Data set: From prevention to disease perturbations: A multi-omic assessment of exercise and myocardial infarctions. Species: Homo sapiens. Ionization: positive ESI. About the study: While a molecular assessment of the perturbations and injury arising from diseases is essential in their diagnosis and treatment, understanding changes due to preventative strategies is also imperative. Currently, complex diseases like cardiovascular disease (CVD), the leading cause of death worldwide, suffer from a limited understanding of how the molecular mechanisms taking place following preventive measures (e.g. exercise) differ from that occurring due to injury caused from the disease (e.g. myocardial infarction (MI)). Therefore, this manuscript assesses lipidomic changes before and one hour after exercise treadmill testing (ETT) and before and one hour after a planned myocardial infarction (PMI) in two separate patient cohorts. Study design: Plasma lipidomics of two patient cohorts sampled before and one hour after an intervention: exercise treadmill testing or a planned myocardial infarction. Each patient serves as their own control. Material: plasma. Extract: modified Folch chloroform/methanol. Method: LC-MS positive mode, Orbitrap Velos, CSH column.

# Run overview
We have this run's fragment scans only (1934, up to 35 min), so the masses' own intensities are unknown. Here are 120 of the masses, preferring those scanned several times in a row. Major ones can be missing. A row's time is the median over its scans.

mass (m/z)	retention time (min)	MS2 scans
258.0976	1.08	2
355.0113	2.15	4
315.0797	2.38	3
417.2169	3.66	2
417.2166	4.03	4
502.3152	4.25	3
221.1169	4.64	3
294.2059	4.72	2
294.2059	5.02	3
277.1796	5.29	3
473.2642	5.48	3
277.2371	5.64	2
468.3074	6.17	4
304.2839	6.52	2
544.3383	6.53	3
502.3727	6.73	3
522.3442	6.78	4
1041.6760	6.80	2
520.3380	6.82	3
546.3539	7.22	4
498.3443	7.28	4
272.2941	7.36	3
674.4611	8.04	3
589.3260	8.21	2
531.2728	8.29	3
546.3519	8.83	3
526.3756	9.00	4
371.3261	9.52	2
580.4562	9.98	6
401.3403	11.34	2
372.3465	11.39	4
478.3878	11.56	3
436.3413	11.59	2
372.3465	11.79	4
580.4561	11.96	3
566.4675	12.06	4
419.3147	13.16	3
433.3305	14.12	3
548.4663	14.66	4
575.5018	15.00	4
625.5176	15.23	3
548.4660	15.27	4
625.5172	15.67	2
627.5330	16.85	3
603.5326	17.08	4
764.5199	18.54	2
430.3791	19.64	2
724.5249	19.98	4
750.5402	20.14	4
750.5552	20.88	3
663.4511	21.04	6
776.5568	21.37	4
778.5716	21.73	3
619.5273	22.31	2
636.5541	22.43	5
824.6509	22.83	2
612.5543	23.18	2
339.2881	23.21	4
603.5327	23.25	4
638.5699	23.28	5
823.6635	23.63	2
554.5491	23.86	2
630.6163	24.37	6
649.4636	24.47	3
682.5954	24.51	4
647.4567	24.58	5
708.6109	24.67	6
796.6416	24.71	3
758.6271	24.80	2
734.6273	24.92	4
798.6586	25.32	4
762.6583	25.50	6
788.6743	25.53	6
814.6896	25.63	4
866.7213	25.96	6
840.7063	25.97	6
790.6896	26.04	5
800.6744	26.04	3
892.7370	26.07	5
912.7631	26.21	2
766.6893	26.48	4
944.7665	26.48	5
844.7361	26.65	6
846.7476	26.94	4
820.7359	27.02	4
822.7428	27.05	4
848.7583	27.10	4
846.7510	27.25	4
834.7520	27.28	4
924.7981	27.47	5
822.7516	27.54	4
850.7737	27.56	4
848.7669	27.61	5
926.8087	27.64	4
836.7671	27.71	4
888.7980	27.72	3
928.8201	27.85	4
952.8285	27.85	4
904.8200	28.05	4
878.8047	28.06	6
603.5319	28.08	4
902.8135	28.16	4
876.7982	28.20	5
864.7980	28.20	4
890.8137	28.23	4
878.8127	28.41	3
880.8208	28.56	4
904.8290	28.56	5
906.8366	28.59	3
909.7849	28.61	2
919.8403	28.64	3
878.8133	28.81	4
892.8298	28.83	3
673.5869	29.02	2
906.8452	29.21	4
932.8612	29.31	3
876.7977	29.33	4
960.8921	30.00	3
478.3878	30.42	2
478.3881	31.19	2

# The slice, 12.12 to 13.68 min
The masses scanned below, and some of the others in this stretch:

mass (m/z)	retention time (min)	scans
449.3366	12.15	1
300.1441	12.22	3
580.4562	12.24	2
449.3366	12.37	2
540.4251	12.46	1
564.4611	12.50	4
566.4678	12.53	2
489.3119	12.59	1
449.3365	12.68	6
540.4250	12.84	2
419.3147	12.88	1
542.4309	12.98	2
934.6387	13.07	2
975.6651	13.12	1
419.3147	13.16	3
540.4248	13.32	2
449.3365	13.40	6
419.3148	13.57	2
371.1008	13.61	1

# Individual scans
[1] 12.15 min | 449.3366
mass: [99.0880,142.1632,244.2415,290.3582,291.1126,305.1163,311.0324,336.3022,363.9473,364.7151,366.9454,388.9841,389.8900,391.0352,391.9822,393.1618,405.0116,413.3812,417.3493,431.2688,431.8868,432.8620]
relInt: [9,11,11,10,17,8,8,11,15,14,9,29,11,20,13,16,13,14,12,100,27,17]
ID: Ion formula probably C26H45N2O4+. This scan alone may not settle the call. Some main peaks are unassigned, so the spectrum may be mixed.

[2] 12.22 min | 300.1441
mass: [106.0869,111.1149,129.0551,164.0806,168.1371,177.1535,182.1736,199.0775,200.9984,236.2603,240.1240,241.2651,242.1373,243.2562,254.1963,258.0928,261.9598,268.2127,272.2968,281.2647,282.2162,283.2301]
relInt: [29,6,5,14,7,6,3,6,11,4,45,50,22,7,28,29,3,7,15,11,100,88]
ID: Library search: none. No formula scored well. Losses from the precursor: C2H4O2 to 240.1240. Fragments with one fitting formula: 129.0551 C6H9O3+.

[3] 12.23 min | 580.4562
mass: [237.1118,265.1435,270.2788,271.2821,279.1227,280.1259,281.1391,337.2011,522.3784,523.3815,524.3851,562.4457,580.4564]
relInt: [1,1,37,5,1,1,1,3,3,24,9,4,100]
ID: Ion formula probably C34H62NO6+. This scan alone may not settle the call. Estimated probability 0.74.
Peak assignments: 270.2788 C17H36NO+ | 337.2011 C19H29O5+ | 522.3784 C30H52NO6+ (loss of C4H10) | 562.4457 C34H60NO5+ (loss of H2O) | 580.4564 C34H62NO6+ (precursor)

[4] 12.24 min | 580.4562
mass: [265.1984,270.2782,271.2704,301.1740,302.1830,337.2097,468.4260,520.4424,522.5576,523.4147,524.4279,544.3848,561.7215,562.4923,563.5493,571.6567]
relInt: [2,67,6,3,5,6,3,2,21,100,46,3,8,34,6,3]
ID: Ion formula probably C34H62NO6+. This scan alone may not settle the call.

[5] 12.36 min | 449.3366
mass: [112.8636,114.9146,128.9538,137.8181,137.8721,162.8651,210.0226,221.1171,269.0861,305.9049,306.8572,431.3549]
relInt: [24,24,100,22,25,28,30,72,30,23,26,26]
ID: Ion formula probably C26H45N2O4+. This scan alone may not settle the call.

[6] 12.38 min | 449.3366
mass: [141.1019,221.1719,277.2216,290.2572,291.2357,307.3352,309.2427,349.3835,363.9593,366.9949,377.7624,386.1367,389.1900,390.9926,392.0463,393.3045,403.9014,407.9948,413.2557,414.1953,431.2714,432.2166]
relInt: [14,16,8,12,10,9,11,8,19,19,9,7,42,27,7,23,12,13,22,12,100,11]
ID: Ion formula probably C26H45N2O4+. This scan alone may not settle the call. Some main peaks are unassigned, so the spectrum may be mixed.

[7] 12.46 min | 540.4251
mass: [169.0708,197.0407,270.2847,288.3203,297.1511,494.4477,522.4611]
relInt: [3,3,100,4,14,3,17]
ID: Composition C31H58NO6+; not identified further. This scan alone may not settle the call.

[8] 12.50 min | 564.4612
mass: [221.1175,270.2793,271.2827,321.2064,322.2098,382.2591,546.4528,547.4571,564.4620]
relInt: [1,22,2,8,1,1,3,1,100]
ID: Formula only (level 4): C34H61NO5, [M+H]+.
Peak assignments: 270.2793 C17H36NO+ | 321.2064 C19H29O4+ | 382.2591 C21H36NO5+ (loss of C13H26) | 546.4528 C34H60NO4+ (loss of H2O) | 564.4620 C34H62NO5+ (precursor)

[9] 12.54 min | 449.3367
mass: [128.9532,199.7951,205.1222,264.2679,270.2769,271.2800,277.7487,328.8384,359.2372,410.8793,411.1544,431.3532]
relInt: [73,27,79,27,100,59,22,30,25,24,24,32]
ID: Ion formula probably C26H45N2O4+. This scan alone may not settle the call.

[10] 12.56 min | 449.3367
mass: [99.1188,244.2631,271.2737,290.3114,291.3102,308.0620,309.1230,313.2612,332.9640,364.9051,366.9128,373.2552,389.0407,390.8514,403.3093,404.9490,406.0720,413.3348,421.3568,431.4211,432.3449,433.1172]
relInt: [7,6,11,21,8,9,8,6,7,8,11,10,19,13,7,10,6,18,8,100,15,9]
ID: Ion formula probably C26H45N2O4+. This scan alone may not settle the call. Some main peaks are unassigned, so the spectrum may be mixed.

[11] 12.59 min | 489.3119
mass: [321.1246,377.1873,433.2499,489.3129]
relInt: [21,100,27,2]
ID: Ion C29H46O4P+, likely [M+H]+ of C29H45O4P; structure open. Estimated probability 0.92.
Candidates for C29H45O4P [M+H]+, with the chance of each: 37% bis(2,4-ditert-butylphenyl) methyl phosphate, COP(=O)(Oc1ccc(C(C)(C)C)cc1C(C)(C)C)Oc1ccc(C(C)(C)C)cc1C(C)(C)C | 63% something else
Peak assignments: 321.1246 C17H22O4P+ (loss of C12H24) | 377.1873 C21H30O4P+ (loss of C8H16) | 433.2499 C25H38O4P+ (loss of C4H8) | 489.3129 C29H46O4P+ (precursor)

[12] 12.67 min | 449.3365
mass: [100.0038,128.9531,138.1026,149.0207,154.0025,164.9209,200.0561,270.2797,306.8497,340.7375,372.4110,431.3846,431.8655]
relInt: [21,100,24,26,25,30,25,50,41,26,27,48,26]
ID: Ion formula probably C26H45N2O4+. This scan alone may not settle the call.

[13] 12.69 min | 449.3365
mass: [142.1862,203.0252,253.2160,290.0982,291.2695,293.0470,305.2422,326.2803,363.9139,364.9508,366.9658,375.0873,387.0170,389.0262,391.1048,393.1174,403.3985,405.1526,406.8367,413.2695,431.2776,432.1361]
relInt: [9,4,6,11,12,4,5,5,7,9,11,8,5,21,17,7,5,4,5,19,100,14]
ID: Ion formula probably C26H45N2O4+. This scan alone may not settle the call. Some main peaks are unassigned, so the spectrum may be mixed.

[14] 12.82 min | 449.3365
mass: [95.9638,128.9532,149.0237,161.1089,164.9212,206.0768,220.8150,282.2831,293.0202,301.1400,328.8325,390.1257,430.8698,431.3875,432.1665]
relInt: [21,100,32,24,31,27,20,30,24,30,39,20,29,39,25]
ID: Ion formula probably C26H45N2O4+. This scan alone may not settle the call.

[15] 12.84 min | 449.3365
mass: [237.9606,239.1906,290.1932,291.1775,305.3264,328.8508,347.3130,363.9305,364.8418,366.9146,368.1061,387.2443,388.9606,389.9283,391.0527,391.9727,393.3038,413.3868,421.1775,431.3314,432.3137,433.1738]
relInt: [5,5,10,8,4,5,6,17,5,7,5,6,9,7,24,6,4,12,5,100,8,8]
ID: Ion formula probably C26H45N2O4+.

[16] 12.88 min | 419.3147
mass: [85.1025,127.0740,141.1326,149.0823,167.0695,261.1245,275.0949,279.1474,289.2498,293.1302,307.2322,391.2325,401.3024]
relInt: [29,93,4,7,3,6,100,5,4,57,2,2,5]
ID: Ion formula probably C26H43O4+. This scan alone may not settle the call. Some main peaks are unassigned, so the spectrum may be mixed.

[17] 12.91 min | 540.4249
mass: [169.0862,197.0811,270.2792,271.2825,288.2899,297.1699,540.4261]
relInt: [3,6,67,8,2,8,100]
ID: Ion formula probably C31H58NO6+. This scan alone may not settle the call. Estimated probability 0.75.
Peak assignments: 197.0811 C10H13O4+ | 270.2792 C17H36NO+ | 297.1699 C16H25O5+ | 540.4261 C31H58NO6+ (precursor)

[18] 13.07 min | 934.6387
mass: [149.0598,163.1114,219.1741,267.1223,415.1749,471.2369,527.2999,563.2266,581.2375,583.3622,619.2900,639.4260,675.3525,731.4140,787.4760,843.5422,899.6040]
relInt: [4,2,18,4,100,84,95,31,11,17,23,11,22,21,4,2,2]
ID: [M+NH4]+ of C56H84O10; best candidate, uncertain: CC(C)(C)c1cc(CCC(=O)OCC(CO)(COC(=O)CCc2cc(C(C)(C)C)c(O)c(C(C)(C)C)c2)COC(=O)CCc2cc(C(C)(C)C)c(O)c(C(C)(C)C)c2)cc(C(C)(C)C)c1O. Estimated probability 0.70.
Candidates for C56H84O10 [M+NH4]+, with the chance of each: 70% CC(C)(C)c1cc(CCC(=O)OCC(CO)(COC(=O)CCc2cc(C(C)(C)C)c(O)c(C(C)(C)C)c2)COC(=O)CCc2cc(C(C)(C)C)c(O)c(C(C)(C)C)c2)cc(C(C)(C)C)c1O | 30% something else
Peak assignments: 219.1741 C15H23O+ | 415.1749 C23H27O7+ | 471.2369 C27H35O7+ | 527.2999 C31H43O7+ | 581.2375 C32H37O10+ | 583.3622 C35H51O7+ | 639.4260 C39H59O7+

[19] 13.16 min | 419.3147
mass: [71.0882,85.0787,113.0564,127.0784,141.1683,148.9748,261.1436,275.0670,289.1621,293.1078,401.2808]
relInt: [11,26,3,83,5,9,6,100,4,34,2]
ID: Ion formula probably C26H43O4+. This scan alone may not settle the call. Some main peaks are unassigned, so the spectrum may be mixed.

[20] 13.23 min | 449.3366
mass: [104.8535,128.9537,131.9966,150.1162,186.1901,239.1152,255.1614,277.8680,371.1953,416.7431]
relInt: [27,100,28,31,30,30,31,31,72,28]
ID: Ion formula probably C26H45N2O4+. This scan alone may not settle the call.

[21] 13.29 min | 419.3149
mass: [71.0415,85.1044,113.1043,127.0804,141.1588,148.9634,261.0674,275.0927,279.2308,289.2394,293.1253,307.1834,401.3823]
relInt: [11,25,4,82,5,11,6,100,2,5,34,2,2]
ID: Ion formula probably C26H43O4+. This scan alone may not settle the call. Some main peaks are unassigned, so the spectrum may be mixed.

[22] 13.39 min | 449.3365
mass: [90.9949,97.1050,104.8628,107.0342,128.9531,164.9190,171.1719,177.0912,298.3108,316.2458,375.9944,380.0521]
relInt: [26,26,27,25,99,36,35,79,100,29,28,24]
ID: Ion formula probably C26H45N2O4+. This scan alone may not settle the call.

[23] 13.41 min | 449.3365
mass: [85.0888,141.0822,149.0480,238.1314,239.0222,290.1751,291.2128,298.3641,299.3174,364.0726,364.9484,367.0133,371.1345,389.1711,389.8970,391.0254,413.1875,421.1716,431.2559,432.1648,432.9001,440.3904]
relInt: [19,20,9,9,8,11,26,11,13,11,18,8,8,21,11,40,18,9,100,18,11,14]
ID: Ion formula probably C26H45N2O4+. This scan alone may not settle the call. Some main peaks are unassigned, so the spectrum may be mixed.

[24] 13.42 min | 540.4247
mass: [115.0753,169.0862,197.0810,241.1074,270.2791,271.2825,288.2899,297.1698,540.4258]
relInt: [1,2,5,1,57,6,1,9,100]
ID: Formula only (level 4): C31H57NO6, [M+H]+.
Peak assignments: 197.0810 C10H13O4+ | 270.2791 C17H36NO+ | 297.1698 C16H25O5+ | 540.4258 C31H58NO6+ (precursor)

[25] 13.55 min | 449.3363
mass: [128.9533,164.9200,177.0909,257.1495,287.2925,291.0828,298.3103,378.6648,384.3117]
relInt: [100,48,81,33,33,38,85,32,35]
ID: Ion formula probably C26H45N2O4+. This scan alone may not settle the call.

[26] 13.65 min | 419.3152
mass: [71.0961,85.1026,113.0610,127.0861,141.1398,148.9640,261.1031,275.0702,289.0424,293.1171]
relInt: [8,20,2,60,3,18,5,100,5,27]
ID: Ion formula probably C26H43O4+. This scan alone may not settle the call. Some main peaks are unassigned, so the spectrum may be mixed.

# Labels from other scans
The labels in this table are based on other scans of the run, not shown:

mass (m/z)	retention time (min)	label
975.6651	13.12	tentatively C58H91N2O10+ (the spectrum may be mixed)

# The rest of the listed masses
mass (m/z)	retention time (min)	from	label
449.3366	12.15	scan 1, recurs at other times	tentatively C26H45N2O4+ (the spectrum may be mixed) (perhaps background, or a peak's tail)
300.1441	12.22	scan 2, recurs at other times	unassigned (perhaps background, or a peak's tail)
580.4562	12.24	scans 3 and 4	tentatively C34H62NO6+
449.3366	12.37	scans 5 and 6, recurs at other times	tentatively C26H45N2O4+ (perhaps background, or a peak's tail)
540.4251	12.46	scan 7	probably C31H58NO6+
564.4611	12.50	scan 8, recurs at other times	probably C34H61NO5 [M+H]+ (perhaps background, or a peak's tail)
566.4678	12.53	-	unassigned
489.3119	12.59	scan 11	probably C29H45O4P [M+H]+
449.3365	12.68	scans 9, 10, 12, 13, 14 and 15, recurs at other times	tentatively C26H45N2O4+ (perhaps background, or a peak's tail)
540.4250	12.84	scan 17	tentatively C31H58NO6+
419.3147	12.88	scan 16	tentatively C26H43O4+ (the spectrum may be mixed)
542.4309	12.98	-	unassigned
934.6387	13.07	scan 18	tentatively CC(C)(C)c1cc(CCC(=O)OCC(CO)(COC(=O)CCc2cc(C(C)(C)C)c(O)c(C(C)(C)C)c2)COC(=O)CCc2cc(C(C)(C)C)c(O)c(C(C)(C)C)c2)cc(C(C)(C)C)c1O, C56H84O10 [M+NH4]+, usually a lab contaminant
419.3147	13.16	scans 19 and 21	tentatively C26H43O4+ (the spectrum may be mixed)
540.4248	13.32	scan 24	probably C31H57NO6 [M+H]+
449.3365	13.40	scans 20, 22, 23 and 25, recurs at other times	tentatively C26H45N2O4+ (perhaps background, or a peak's tail)
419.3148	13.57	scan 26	tentatively C26H43O4+ (the spectrum may be mixed)
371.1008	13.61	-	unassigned